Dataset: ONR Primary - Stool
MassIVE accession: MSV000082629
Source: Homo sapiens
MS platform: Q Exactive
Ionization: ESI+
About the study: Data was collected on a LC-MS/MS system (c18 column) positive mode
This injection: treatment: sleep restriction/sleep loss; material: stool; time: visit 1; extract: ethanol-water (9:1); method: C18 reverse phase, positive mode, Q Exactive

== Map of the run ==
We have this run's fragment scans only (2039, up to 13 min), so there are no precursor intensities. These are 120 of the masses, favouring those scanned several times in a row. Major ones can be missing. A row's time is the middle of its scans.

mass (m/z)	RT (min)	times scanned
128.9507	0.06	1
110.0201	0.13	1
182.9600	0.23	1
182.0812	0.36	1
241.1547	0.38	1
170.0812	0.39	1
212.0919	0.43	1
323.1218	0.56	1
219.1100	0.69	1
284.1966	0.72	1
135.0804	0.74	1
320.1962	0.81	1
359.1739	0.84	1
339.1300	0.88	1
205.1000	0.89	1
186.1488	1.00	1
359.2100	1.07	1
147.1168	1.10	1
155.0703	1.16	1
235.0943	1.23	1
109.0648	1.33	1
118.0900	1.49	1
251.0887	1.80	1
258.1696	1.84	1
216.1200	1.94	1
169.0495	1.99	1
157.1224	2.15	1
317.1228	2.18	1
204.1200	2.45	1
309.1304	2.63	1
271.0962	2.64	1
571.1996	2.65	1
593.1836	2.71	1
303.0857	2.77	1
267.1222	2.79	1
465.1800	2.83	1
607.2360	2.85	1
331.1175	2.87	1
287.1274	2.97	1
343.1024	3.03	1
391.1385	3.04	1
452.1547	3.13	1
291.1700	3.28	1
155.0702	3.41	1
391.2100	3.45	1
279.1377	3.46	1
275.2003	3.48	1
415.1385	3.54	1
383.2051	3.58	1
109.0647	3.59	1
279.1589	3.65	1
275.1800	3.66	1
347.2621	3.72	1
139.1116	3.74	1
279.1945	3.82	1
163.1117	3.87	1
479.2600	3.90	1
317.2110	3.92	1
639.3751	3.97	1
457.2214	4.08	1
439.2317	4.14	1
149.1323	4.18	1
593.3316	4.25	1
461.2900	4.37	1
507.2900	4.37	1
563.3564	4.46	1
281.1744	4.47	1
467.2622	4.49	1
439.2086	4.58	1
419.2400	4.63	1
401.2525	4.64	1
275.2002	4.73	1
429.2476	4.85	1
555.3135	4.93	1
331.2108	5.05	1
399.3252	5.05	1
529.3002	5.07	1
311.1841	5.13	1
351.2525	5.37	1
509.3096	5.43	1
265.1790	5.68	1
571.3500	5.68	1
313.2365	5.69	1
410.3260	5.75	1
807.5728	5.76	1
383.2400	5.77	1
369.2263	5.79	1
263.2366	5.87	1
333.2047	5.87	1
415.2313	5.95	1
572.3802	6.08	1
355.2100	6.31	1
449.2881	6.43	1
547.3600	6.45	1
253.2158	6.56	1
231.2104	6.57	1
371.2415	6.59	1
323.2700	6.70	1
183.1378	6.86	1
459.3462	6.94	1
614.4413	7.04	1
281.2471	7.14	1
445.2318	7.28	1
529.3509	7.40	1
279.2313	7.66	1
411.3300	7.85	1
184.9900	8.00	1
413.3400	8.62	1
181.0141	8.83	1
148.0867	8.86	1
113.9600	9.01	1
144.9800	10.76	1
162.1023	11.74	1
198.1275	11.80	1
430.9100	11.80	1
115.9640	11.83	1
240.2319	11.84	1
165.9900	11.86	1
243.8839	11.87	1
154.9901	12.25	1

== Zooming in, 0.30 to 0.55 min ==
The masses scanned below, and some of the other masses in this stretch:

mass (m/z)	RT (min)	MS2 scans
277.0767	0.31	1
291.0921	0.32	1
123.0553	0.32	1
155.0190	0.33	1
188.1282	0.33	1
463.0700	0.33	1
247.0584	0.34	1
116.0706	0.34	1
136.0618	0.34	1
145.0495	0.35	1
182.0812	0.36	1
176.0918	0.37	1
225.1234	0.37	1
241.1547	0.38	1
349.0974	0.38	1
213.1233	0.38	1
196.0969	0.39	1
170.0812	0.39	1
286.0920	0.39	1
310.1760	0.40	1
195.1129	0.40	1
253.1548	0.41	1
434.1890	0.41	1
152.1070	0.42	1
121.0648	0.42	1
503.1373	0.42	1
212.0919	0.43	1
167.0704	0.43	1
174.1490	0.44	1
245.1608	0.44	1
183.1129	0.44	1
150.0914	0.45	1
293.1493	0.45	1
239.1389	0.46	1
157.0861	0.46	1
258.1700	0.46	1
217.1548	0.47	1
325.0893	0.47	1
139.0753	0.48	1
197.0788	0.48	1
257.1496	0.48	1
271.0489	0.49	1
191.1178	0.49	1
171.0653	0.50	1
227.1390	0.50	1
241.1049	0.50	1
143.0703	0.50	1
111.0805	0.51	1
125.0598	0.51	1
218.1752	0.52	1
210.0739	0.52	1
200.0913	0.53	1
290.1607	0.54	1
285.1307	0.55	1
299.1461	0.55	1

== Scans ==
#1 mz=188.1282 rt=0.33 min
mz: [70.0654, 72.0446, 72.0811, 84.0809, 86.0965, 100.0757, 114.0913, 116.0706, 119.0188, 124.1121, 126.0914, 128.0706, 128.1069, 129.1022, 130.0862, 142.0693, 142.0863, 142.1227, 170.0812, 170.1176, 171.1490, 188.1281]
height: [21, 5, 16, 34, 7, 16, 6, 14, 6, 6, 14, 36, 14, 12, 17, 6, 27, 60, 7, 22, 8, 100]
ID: Fragments: 142.1227 C8H16NO+, 142.0863 C7H12NO2+, 128.0706 C6H10NO2+, 84.0809 C5H10N+. Ion C9H18NO3+, likely [M+H]+ of C9H17NO3; structure open. Confidence 0.78.

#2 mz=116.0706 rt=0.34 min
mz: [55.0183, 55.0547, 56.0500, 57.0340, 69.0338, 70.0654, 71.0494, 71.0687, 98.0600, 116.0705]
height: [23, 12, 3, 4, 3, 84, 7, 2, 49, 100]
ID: Ion formula C5H10NO2+; adduct and structure open. Confidence 1.00.

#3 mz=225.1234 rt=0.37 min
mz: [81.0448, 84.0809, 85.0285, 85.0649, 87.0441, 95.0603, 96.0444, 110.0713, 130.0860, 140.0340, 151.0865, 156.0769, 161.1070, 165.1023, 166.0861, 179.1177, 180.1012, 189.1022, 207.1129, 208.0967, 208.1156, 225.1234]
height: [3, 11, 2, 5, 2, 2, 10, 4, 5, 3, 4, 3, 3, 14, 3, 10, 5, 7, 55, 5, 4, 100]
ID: Ion C11H17N2O3+, likely [M+H]+ of C11H16N2O3; structure open. Confidence 0.84.

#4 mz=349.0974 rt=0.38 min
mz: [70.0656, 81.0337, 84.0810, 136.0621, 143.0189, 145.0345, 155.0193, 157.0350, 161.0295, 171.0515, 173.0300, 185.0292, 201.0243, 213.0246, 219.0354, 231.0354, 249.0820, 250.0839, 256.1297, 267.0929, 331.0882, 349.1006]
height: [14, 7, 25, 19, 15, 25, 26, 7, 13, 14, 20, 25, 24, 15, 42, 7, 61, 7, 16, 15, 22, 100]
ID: Candidate ion formulas, none certain: C11H17N4O9+ 0.12. Precursor loses H2O to 331.0882. Low-mass fragments fit 84.0810 C5H10N+, 81.0337 C5H5O+, 70.0656 C4H8N+. Commonly read as 84.0810 (lysine or pipecolate immonium), 70.0656 (proline immonium), though other structures fit.

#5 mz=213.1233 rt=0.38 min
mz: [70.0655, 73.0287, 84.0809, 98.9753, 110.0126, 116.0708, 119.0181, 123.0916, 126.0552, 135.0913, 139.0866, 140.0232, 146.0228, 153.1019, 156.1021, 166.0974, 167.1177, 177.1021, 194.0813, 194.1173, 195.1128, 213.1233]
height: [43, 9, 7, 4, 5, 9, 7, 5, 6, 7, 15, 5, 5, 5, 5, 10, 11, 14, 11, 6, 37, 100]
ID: Ion formula C10H17N2O3+; adduct and structure open. Confidence 1.00. Class: Carboxylic acids and derivatives.

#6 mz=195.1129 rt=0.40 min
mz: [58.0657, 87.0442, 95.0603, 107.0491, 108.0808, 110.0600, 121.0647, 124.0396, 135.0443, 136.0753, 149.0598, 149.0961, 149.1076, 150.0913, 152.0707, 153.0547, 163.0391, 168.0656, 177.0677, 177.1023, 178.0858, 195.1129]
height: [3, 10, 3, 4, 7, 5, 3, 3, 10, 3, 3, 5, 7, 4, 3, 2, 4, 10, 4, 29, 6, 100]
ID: Tentative composition C10H15N2O2+. Possibly formed in the source. Confidence 0.90.

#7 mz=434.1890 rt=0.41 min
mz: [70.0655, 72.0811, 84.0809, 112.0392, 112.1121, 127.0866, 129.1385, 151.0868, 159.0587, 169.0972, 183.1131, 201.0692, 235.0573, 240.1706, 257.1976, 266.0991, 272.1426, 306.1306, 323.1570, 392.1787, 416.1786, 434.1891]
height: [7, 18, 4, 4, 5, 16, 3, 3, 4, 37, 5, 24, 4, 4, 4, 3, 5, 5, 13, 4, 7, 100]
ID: Fragments: 169.0972 C8H13N2O2+, 72.0811 C4H10N+. Ion C17H32N5O4S2+, likely [M+H]+ of C17H31N5O4S2; structure open. Confidence 0.87. Class: Carboxylic acids and derivatives.

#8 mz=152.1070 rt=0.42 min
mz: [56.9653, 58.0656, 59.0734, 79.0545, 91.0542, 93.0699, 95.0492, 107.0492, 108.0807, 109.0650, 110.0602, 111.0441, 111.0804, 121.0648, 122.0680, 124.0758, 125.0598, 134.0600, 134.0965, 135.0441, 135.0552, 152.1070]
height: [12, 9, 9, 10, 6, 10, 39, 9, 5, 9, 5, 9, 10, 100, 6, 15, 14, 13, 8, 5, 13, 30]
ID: Ion C9H14NO+, likely [M+H]+ of C9H13NO; structure open. Confidence 0.93.
Possible structures for C9H13NO [M+H]+ (probability):
  N-Methyltyramine, CNCCc1ccc(O)cc1, p=0.10
  something else, p=0.90

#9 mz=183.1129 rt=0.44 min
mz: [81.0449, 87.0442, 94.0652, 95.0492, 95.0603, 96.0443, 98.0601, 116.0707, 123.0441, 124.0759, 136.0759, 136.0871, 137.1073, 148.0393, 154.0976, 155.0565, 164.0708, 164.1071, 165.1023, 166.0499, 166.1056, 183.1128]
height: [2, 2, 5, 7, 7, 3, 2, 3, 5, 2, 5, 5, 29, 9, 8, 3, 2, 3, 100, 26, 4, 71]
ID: Ion C9H15N2O2+, likely [M+H]+ of C9H14N2O2; structure open. Confidence 0.81.

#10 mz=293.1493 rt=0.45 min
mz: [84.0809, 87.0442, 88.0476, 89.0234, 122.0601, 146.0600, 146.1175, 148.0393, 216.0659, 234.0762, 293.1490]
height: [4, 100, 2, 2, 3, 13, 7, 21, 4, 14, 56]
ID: Fragments: 234.0762 C12H12NO4+, 216.0659 C12H10NO3+, 148.0393 C8H6NO2+, 146.1175 C7H16NO2+, 146.0600 C9H8NO+, 87.0442 C4H7O2+. Ion C15H21N2O4+, likely [M]+ of C15H21N2O4; structure open. Confidence 0.88.
Possible structures for C15H21N2O4 [M]+ (probability):
  C[N+](C)(C)CCOC(=O)CC1(O)C(=O)Nc2ccccc21 (in silico), p=0.23
  something else, p=0.77

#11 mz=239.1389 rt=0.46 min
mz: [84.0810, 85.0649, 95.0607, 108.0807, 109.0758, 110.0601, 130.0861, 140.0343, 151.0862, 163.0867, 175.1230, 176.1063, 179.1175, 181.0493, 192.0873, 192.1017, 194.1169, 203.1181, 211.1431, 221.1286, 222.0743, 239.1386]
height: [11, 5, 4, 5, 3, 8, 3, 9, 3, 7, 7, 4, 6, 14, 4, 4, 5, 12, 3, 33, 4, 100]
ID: Fragment formulas: 221.1286 C12H17N2O2+, 203.1181 C12H15N2O+, 140.0343 C6H6NO3+, 84.0810 C5H10N+. Ion formula C12H19N2O3+; adduct and structure open. Confidence 0.93.

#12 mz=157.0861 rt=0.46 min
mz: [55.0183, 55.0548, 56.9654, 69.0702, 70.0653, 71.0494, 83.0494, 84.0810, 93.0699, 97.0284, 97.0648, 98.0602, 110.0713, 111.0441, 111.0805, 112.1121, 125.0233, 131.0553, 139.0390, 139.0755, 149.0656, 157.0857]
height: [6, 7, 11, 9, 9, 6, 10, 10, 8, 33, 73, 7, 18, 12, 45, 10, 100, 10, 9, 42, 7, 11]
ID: Precursor loses H2O to 139.0755, CH2O2 to 111.0805, C2H6O to 111.0441, C2H4O2 to 97.0648. Low-mass fragments fit 111.0805 C7H11O+, 111.0441 C6H7O2+, 110.0713 C5H8N3+, 97.0648 C6H9O+, 97.0284 C5H5O2+. Commonly read as 110.0713 (histidine immonium), though other structures fit.

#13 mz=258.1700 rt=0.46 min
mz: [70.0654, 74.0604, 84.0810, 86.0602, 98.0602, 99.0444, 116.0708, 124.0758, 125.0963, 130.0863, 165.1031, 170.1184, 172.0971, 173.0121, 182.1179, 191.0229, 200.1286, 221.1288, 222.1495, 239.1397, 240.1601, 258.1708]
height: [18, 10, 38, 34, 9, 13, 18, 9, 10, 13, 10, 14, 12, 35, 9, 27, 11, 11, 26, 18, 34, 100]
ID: Tentative composition C13H24NO4+. Confidence 0.89.

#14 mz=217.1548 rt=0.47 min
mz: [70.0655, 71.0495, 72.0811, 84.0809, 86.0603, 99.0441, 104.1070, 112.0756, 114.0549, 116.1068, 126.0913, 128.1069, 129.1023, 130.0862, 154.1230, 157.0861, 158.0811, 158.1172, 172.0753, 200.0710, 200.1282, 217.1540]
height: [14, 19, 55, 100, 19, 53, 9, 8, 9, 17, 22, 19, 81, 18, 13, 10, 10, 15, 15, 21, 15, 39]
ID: Ion C10H21N2O3+, likely [M+H]+ of C10H20N2O3; structure open. Confidence 0.91. Class: Carboxylic acids and derivatives.
Possible structures for C10H20N2O3 [M+H]+ (probability):
  ethyl (2S)-2-acetamido-6-aminohexanoate, CCOC(=O)C(CCCCN)NC(C)=O, p=0.15
  Lys-C4:0, CCCC(=O)NC(CCCCN)C(=O)O, p=0.04
  something else, p=0.81

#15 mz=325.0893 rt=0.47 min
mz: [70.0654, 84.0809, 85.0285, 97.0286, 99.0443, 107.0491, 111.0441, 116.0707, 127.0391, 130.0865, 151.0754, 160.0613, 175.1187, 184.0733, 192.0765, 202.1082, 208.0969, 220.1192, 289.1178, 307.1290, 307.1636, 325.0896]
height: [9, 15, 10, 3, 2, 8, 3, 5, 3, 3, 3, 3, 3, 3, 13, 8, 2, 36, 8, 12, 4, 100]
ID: Low-mass fragments fit 116.0707 C5H10NO2+, 107.0491 C7H7O+, 85.0285 C4H5O2+, 84.0809 C5H10N+, 70.0654 C4H8N+. Commonly read as 84.0809 (lysine or pipecolate immonium), 70.0654 (proline immonium), though other structures fit.

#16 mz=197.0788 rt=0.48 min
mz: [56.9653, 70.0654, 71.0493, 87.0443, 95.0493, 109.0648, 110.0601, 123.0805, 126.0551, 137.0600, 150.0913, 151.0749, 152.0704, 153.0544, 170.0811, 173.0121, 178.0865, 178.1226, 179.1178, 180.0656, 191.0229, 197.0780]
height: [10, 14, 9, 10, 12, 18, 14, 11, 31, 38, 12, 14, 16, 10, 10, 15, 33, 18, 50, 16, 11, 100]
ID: Low-mass fragments fit 152.0704 C8H10NO2+, 126.0551 C6H8NO2+, 87.0443 C4H7O2+, 71.0493 C4H7O+.

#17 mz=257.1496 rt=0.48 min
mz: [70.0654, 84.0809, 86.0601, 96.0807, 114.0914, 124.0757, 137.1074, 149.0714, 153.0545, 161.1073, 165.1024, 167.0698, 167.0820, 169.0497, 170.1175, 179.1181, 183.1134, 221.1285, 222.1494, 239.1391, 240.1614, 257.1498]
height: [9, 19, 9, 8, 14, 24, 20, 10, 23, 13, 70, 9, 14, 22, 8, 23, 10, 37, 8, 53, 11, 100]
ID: Ion formula C12H21N2O4+; adduct and structure open. This ion alone may not settle the call. Confidence 0.94.

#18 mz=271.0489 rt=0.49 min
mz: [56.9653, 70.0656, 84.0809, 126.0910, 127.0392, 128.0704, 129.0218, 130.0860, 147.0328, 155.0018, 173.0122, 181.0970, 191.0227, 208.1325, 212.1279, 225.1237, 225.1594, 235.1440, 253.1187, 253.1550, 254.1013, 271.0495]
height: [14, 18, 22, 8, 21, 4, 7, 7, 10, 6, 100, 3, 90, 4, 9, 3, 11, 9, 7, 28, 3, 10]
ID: Reads as metal adduct ion. Confidence 0.67.

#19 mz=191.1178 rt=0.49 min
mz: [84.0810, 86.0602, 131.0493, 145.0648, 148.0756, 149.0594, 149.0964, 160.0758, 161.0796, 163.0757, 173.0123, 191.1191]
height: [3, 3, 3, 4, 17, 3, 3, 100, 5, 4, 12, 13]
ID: Assigned product ions: 160.0758 C10H10NO+, 148.0756 C9H10NO+. Ion formula C11H15N2O+; adduct and structure open. Confidence 1.00. Class: Indoles and derivatives.

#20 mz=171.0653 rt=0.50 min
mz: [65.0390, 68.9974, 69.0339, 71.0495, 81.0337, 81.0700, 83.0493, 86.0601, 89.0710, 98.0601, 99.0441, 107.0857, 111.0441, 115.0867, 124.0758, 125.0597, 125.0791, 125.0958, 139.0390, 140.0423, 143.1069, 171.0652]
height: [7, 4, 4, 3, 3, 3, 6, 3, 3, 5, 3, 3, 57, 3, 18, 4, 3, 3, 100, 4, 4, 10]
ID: Peaks explained: 139.0390 C7H7O3+, 111.0441 C6H7O2+. Ion C8H11O4+, likely [M+H]+ of C8H10O4; structure open. Confidence 0.92.

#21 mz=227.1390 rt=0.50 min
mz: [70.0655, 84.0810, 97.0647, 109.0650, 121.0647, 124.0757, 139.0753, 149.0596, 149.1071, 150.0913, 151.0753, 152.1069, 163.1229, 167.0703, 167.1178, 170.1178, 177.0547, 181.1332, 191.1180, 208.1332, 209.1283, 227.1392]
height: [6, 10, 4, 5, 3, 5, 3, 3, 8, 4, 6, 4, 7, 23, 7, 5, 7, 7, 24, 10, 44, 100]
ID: Ion C11H19N2O3+, likely [M+H]+ of C11H18N2O3; structure open. Confidence 0.79.

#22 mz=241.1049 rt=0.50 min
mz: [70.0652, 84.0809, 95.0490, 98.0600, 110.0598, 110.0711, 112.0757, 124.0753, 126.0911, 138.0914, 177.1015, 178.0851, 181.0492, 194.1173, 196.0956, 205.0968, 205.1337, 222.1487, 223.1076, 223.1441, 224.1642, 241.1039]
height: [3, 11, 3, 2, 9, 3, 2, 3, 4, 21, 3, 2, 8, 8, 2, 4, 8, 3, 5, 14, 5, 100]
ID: Low-mass fragments fit 138.0914 C8H12NO+, 110.0711 C5H8N3+, 95.0490 C6H7O+, 84.0809 C5H10N+, 70.0652 C4H8N+. Commonly read as 84.0809 (lysine or pipecolate immonium), though other structures fit.

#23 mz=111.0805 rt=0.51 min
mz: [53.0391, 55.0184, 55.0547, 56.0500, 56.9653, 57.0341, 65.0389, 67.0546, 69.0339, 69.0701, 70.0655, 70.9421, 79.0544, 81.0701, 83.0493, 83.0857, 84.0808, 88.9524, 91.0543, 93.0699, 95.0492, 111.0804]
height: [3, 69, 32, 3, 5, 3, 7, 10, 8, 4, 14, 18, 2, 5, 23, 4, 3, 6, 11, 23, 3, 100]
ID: Formula only (level 4): ion C7H11O+; adduct uncertain.

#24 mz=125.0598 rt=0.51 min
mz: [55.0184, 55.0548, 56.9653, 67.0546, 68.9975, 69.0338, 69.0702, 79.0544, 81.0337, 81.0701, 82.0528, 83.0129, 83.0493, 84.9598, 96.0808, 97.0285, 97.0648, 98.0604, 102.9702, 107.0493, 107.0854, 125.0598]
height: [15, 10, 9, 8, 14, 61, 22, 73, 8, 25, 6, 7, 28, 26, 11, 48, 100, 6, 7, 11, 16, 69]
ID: Fragment formulas: 97.0648 C6H9O+, 79.0544 C6H7+, 69.0338 C4H5O+. Ion formula C7H9O2+; adduct and structure open. Confidence 0.99.

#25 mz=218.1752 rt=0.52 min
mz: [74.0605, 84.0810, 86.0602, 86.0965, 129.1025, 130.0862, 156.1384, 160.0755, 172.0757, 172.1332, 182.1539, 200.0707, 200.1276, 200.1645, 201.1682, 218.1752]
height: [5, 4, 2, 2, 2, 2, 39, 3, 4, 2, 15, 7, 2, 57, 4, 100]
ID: Ion C11H24NO3+, likely [M+H]+ of C11H23NO3; structure open. Confidence 0.94.

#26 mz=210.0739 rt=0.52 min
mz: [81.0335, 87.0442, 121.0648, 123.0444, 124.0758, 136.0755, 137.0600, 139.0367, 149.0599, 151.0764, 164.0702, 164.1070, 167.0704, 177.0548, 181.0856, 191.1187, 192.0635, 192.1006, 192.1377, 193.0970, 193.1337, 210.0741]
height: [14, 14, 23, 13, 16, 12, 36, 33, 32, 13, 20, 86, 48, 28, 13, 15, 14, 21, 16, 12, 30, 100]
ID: Tentative composition C8H13NNaO4+. This ion alone may not settle the call.

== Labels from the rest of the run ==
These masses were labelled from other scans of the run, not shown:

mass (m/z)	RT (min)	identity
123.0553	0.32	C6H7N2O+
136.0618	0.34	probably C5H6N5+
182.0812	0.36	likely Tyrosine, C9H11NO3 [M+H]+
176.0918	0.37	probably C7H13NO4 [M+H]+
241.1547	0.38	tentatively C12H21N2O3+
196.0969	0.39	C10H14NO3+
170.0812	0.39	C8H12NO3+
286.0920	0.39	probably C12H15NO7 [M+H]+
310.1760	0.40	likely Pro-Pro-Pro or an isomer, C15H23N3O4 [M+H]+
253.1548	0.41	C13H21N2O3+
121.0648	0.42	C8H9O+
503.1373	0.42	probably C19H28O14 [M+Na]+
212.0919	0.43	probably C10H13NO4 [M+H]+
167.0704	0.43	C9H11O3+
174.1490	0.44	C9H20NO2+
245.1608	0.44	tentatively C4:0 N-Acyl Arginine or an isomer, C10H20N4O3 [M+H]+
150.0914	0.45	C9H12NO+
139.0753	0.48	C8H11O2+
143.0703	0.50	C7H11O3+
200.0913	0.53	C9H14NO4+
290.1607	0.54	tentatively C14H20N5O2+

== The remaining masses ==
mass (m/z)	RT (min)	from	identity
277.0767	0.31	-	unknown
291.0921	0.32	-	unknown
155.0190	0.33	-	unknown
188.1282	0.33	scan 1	probably C9H17NO3 [M+H]+
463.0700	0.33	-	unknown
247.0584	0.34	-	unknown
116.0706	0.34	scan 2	C5H10NO2+
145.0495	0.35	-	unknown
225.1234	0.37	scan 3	probably C11H16N2O3 [M+H]+
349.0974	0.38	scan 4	unknown
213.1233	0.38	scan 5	C10H17N2O3+
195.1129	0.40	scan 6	tentatively C10H15N2O2+
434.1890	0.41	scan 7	probably C17H31N5O4S2 [M+H]+
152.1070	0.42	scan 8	probably C9H13NO [M+H]+
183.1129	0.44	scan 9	probably C9H14N2O2 [M+H]+
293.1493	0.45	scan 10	probably C15H21N2O4 [M]+
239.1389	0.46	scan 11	C12H19N2O3+
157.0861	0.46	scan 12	unknown
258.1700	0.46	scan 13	tentatively C13H24NO4+
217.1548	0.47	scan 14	probably C10H20N2O3 [M+H]+
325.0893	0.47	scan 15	unknown
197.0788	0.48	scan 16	unknown
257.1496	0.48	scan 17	probably C12H21N2O4+
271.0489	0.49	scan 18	probably a metal adduct ion
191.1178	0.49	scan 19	C11H15N2O+
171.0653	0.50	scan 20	probably C8H10O4 [M+H]+
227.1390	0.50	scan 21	probably C11H18N2O3 [M+H]+
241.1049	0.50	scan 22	unknown
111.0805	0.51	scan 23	C7H11O+
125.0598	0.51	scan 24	C7H9O2+
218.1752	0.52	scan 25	probably C11H23NO3 [M+H]+
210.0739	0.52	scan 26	tentatively C8H13NNaO4+
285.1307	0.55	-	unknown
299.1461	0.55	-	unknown